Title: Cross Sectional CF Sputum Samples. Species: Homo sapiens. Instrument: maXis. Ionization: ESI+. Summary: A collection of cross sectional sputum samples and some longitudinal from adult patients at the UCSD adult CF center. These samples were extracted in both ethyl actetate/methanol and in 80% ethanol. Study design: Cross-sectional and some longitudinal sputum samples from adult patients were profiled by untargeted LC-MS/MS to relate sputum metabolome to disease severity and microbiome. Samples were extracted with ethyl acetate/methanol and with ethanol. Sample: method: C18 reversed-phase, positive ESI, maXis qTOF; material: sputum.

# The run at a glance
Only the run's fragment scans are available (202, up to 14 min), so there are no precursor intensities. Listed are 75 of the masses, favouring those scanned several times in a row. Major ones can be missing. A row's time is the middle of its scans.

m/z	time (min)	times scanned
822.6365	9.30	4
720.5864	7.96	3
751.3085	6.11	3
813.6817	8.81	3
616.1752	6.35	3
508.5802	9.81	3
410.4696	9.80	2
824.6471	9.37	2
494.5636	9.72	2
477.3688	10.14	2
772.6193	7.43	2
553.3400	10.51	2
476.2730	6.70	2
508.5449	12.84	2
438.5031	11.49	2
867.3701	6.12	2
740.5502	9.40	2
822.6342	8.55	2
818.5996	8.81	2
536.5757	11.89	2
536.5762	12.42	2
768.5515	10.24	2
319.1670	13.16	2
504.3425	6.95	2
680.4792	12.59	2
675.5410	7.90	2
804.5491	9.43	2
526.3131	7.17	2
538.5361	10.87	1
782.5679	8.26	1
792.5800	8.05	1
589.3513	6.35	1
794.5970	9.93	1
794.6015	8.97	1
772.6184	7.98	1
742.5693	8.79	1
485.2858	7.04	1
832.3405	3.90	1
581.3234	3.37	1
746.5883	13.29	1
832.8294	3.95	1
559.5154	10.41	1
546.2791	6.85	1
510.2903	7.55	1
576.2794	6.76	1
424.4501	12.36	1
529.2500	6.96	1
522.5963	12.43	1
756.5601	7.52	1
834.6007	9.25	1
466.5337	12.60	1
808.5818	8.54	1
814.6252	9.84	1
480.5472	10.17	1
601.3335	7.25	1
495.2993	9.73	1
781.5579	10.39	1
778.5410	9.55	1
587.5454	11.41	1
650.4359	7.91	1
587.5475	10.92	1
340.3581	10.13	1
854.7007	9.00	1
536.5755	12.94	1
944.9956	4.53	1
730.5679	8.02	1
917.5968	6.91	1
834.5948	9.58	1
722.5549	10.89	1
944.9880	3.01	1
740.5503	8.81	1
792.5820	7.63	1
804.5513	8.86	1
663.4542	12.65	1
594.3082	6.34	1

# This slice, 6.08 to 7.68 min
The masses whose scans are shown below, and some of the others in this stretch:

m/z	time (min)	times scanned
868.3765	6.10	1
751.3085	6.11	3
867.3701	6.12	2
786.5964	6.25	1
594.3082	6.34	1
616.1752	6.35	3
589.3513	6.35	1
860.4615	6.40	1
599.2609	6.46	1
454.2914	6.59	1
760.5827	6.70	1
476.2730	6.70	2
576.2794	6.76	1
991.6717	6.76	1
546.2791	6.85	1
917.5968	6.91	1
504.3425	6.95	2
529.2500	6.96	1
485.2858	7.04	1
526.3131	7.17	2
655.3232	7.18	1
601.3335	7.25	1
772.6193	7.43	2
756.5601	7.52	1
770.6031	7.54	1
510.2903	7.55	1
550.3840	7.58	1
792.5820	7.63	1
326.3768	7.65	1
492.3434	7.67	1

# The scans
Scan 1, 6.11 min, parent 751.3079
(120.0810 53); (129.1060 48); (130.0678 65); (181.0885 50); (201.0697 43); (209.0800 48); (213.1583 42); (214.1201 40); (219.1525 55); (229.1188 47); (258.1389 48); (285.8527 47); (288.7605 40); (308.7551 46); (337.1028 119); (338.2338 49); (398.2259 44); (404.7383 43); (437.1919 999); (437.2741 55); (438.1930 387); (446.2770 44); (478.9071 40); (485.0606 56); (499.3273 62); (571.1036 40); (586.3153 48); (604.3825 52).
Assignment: Formula candidates: C40H51N2O8S2+ 0.24. By mass alone: 120.0810 C8H10N+.

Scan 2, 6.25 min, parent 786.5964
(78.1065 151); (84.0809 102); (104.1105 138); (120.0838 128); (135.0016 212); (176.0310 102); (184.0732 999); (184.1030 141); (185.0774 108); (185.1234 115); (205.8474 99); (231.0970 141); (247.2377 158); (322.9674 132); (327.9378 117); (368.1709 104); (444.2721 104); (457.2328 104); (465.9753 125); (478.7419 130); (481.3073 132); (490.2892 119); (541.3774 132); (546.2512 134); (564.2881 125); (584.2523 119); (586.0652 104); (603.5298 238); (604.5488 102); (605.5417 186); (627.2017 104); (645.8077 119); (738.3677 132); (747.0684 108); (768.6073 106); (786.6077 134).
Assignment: phosphatidylcholine; PC 36:2; C44H84NO8P; [M+H]+.
Peak formulas, by exact mass:
- 84.0809: C5H10N+
- 176.0310: C2H11NO6P+
- 444.2721: C19H43NO8P+
- 490.2892: C24H45NO7P+
- 786.6077: C44H85NO8P+ precursor

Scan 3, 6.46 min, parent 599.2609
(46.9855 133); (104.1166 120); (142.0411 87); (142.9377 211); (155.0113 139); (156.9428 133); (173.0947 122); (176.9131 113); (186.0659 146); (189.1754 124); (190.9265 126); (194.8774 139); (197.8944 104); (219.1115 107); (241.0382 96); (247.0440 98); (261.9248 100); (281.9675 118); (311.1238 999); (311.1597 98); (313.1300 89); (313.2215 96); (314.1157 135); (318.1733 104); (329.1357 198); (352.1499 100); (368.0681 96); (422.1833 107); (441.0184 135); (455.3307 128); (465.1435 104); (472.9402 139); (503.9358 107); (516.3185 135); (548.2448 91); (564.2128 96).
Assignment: Tentative composition C34H40NaO8+. Much of the strong signal is not assigned to this ion.

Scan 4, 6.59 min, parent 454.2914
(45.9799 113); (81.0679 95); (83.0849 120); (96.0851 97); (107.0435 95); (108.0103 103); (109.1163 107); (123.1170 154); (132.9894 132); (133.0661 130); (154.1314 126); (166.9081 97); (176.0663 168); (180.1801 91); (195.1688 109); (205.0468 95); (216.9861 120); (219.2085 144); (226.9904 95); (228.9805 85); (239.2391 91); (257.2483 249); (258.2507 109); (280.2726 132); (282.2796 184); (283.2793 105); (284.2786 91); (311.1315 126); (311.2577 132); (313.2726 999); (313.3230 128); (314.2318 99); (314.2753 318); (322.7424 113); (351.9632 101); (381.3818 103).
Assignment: Fragments are those of a lysophosphatidylethanolamine. Mass fits LPE 16:0, C21H44NO7P, as [M+H]+.
Peak formulas, by exact mass:
- 83.0849: C6H11+
- 123.1170: C9H15+
- 205.0468: C4H14O7P+
- 257.2483: C16H33O2+
- 282.2796: C18H36NO+
- 311.2577: C19H35O3+
- 313.2726: C19H37O3+
- 314.2318: C17H32NO4+

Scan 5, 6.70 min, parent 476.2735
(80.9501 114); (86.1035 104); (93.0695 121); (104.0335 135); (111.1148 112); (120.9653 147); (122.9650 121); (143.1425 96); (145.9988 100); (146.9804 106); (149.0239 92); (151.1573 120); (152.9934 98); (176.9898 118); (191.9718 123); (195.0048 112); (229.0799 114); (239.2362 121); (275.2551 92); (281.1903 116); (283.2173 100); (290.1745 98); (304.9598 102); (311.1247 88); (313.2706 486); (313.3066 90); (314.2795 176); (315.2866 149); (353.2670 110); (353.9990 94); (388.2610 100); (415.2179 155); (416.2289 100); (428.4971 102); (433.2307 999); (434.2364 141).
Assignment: Ion formula C21H44NNaO7P+; adduct and structure open. A better scan would help confirm this.

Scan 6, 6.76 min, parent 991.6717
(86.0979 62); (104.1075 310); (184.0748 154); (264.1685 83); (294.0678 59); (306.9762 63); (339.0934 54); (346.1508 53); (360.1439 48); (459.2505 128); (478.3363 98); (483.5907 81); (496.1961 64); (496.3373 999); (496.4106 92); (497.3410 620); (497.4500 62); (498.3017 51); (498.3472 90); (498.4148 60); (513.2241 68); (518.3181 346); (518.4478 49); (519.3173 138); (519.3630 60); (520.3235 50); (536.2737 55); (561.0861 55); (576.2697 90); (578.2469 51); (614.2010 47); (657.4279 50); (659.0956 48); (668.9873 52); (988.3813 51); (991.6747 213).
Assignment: Ion formula C48H101N2O14P2+; adduct and structure open. A better scan would help confirm this. Confidence 0.95.
Peak formulas, by exact mass:
- 104.1075: C5H14NO+
- 496.4106: C26H59NO5P+
- 498.4148: C29H56NO5+
- 576.2697: C23H48NO11P2+
- 578.2469: C22H46NO12P2+
- 657.4279: C32H67O9P2+
- 991.6747: C48H101N2O14P2+ precursor

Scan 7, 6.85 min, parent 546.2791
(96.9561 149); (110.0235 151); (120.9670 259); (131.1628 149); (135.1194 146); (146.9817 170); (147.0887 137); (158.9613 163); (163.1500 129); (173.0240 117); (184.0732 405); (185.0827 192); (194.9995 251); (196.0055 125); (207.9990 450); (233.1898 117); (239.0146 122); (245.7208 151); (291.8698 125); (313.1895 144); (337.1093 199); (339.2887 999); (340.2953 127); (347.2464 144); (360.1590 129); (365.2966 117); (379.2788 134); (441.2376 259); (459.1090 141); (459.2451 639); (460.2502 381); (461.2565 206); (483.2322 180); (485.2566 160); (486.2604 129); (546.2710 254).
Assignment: Probably LPS 18:1, C24H46NO9P, as [M+Na]+. Confidence 0.81.
Peak formulas, by exact mass:
- 110.0235: C5H4NO2+
- 146.9817: C2H5NaO4P+
- 185.0827: C12H11NO+•
- 233.1898: C16H25O+
- 313.1895: C15H31NaO3P+
- 340.2953: C22H39NNa+
- 360.1590: C16H27NO6P+

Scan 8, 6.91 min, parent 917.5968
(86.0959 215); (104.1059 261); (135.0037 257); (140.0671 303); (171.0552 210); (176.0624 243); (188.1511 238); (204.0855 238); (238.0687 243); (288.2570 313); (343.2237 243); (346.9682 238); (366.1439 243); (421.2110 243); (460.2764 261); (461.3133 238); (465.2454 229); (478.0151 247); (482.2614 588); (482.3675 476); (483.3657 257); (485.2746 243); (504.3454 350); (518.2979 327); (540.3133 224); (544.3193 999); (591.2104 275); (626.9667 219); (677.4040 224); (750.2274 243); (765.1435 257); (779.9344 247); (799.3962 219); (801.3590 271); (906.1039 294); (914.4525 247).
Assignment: By mass alone: 104.1059 C5H14NO+, 86.0959 C5H12N+.

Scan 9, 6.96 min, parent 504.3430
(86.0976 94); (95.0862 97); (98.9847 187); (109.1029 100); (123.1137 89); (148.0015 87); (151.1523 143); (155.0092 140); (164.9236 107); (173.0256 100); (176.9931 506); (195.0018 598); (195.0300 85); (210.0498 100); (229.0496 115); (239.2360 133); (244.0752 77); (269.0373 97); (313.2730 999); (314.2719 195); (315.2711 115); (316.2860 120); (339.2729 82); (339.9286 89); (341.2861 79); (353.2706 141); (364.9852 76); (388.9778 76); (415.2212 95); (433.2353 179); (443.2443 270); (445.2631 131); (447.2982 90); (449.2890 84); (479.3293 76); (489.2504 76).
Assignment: Tentative composition C24H52NNaO6P+. A better scan would help confirm this. Confidence 0.85.
Peak formulas, by exact mass:
- 95.0862: C7H11+
- 176.9931: C3H7NaO5P+
- 195.0018: C3H9NaO6P+
- 210.0498: C4H14NNaO5P+
- 239.2360: C16H31O+
- 313.2730: C19H37O3+
- 316.2860: C18H38NO3+

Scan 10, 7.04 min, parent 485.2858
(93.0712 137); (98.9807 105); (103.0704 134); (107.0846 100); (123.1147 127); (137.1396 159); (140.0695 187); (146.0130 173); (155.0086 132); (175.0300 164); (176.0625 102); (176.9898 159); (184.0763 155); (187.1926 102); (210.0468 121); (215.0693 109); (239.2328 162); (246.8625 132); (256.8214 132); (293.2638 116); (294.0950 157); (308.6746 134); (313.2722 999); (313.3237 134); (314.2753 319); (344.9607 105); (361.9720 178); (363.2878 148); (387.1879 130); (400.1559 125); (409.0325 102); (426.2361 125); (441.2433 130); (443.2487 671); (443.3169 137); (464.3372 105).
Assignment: A weak lead: LPG 16:0, C22H45O9P, [M+H]+. Much of the strong signal is not assigned to this ion.

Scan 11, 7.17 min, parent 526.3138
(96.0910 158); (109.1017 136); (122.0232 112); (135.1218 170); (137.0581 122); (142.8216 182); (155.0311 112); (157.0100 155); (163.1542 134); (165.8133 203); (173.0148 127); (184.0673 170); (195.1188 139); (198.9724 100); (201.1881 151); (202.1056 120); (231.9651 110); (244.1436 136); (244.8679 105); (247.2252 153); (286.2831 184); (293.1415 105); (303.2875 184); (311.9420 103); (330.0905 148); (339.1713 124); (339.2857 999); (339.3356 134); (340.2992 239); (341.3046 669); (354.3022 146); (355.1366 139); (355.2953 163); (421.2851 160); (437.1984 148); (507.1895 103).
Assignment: Tentative composition C24H49NO9P+. A better scan would help confirm this.

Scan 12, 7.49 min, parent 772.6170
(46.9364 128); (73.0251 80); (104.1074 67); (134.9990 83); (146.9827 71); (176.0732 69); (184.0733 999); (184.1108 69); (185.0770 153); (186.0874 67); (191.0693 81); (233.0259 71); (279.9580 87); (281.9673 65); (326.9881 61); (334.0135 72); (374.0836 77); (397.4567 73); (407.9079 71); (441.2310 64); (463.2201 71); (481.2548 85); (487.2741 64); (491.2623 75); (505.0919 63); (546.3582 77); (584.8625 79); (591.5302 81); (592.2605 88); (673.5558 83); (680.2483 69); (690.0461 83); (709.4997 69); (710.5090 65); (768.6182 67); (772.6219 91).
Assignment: Probably PC O-36:2, C44H86NO7P, as [M+H]+. Confidence 0.74.
Peak formulas, by exact mass:
- 104.1074: C5H14NO+
- 191.0693: C11H11O3+
- 546.3582: C28H53NO7P+
- 772.6219: C44H87NO7P+ precursor

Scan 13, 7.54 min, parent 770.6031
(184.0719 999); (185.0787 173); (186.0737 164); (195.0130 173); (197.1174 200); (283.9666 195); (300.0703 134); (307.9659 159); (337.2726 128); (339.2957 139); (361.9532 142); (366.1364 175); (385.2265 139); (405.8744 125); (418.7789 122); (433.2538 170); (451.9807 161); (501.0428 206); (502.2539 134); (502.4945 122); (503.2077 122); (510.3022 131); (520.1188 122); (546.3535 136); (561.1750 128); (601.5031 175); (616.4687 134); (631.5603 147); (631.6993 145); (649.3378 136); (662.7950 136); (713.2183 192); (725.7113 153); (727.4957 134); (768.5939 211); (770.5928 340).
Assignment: [M+H]+ of PC O-36:3, C44H84NO7P (rule-based lipid annotation).
Peak formulas, by exact mass:
- 197.1174: C11H17O3+
- 337.2726: C21H37O3+
- 502.4945: C34H64NO+
- 546.3535: C28H53NO7P+
- 616.4687: C34H67NO6P+

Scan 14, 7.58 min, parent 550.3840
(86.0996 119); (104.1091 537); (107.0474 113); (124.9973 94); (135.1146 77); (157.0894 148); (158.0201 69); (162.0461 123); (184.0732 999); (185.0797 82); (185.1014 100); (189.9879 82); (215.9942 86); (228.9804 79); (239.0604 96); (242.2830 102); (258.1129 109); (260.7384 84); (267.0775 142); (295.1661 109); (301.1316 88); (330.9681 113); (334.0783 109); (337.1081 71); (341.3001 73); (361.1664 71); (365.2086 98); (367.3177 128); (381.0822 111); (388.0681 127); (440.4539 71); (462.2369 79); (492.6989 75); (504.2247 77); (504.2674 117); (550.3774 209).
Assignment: Probably LPC 20:1, C28H56NO7P, as [M+H]+. Confidence 0.74.
Peak formulas, by exact mass:
- 157.0894: C11H11N+•
- 158.0201: C2H9NO5P+
- 185.0797: C9H13O4+
- 242.2830: C16H36N+
- 267.0775: C13H16O4P+
- 295.1661: C13H28O5P+
- 365.2086: C17H34O6P+

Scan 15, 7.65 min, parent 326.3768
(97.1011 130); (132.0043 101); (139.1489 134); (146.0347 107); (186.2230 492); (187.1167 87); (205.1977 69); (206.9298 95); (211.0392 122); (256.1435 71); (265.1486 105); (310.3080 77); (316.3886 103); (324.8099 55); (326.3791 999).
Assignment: Tentative composition C22H48N+.

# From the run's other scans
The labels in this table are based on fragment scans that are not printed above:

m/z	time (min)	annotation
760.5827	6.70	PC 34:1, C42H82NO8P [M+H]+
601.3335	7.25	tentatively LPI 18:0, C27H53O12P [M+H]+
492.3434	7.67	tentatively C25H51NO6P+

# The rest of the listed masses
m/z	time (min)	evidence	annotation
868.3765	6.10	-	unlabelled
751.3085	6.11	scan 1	unlabelled
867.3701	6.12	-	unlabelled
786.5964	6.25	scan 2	PC 36:2, C44H84NO8P [M+H]+
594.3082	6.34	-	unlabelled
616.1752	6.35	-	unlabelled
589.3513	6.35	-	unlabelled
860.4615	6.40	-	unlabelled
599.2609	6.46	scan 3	tentatively C34H40NaO8+ (the spectrum may be mixed)
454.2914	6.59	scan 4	LPE 16:0, C21H44NO7P [M+H]+
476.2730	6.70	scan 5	probably C21H44NNaO7P+
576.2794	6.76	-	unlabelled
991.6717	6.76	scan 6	probably C48H101N2O14P2+
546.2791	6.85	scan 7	likely LPS 18:1, C24H46NO9P [M+Na]+
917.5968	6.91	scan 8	unlabelled
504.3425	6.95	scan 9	tentatively C24H52NNaO6P+
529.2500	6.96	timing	probably [M+2Na-H]+ of the molecule that gives 485.2858 (tentatively LPG 16:0)
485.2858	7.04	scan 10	tentatively LPG 16:0, C22H45O9P [M+H]+ (the spectrum may be mixed)
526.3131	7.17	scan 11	tentatively C24H49NO9P+
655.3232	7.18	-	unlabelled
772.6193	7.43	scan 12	likely PC O-36:2, C44H86NO7P [M+H]+
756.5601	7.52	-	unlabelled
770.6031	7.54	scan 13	PC O-36:3, C44H84NO7P [M+H]+
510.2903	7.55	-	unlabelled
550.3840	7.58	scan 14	likely LPC 20:1, C28H56NO7P [M+H]+
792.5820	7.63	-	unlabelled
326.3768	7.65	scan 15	tentatively C22H48N+

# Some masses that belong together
- At 7.04 min, 2 masses probably come from one molecule, tentatively LPG 16:0 (C22H45O9P): 485.2858 [M+H]+ and 529.2500 [M+2Na-H]+.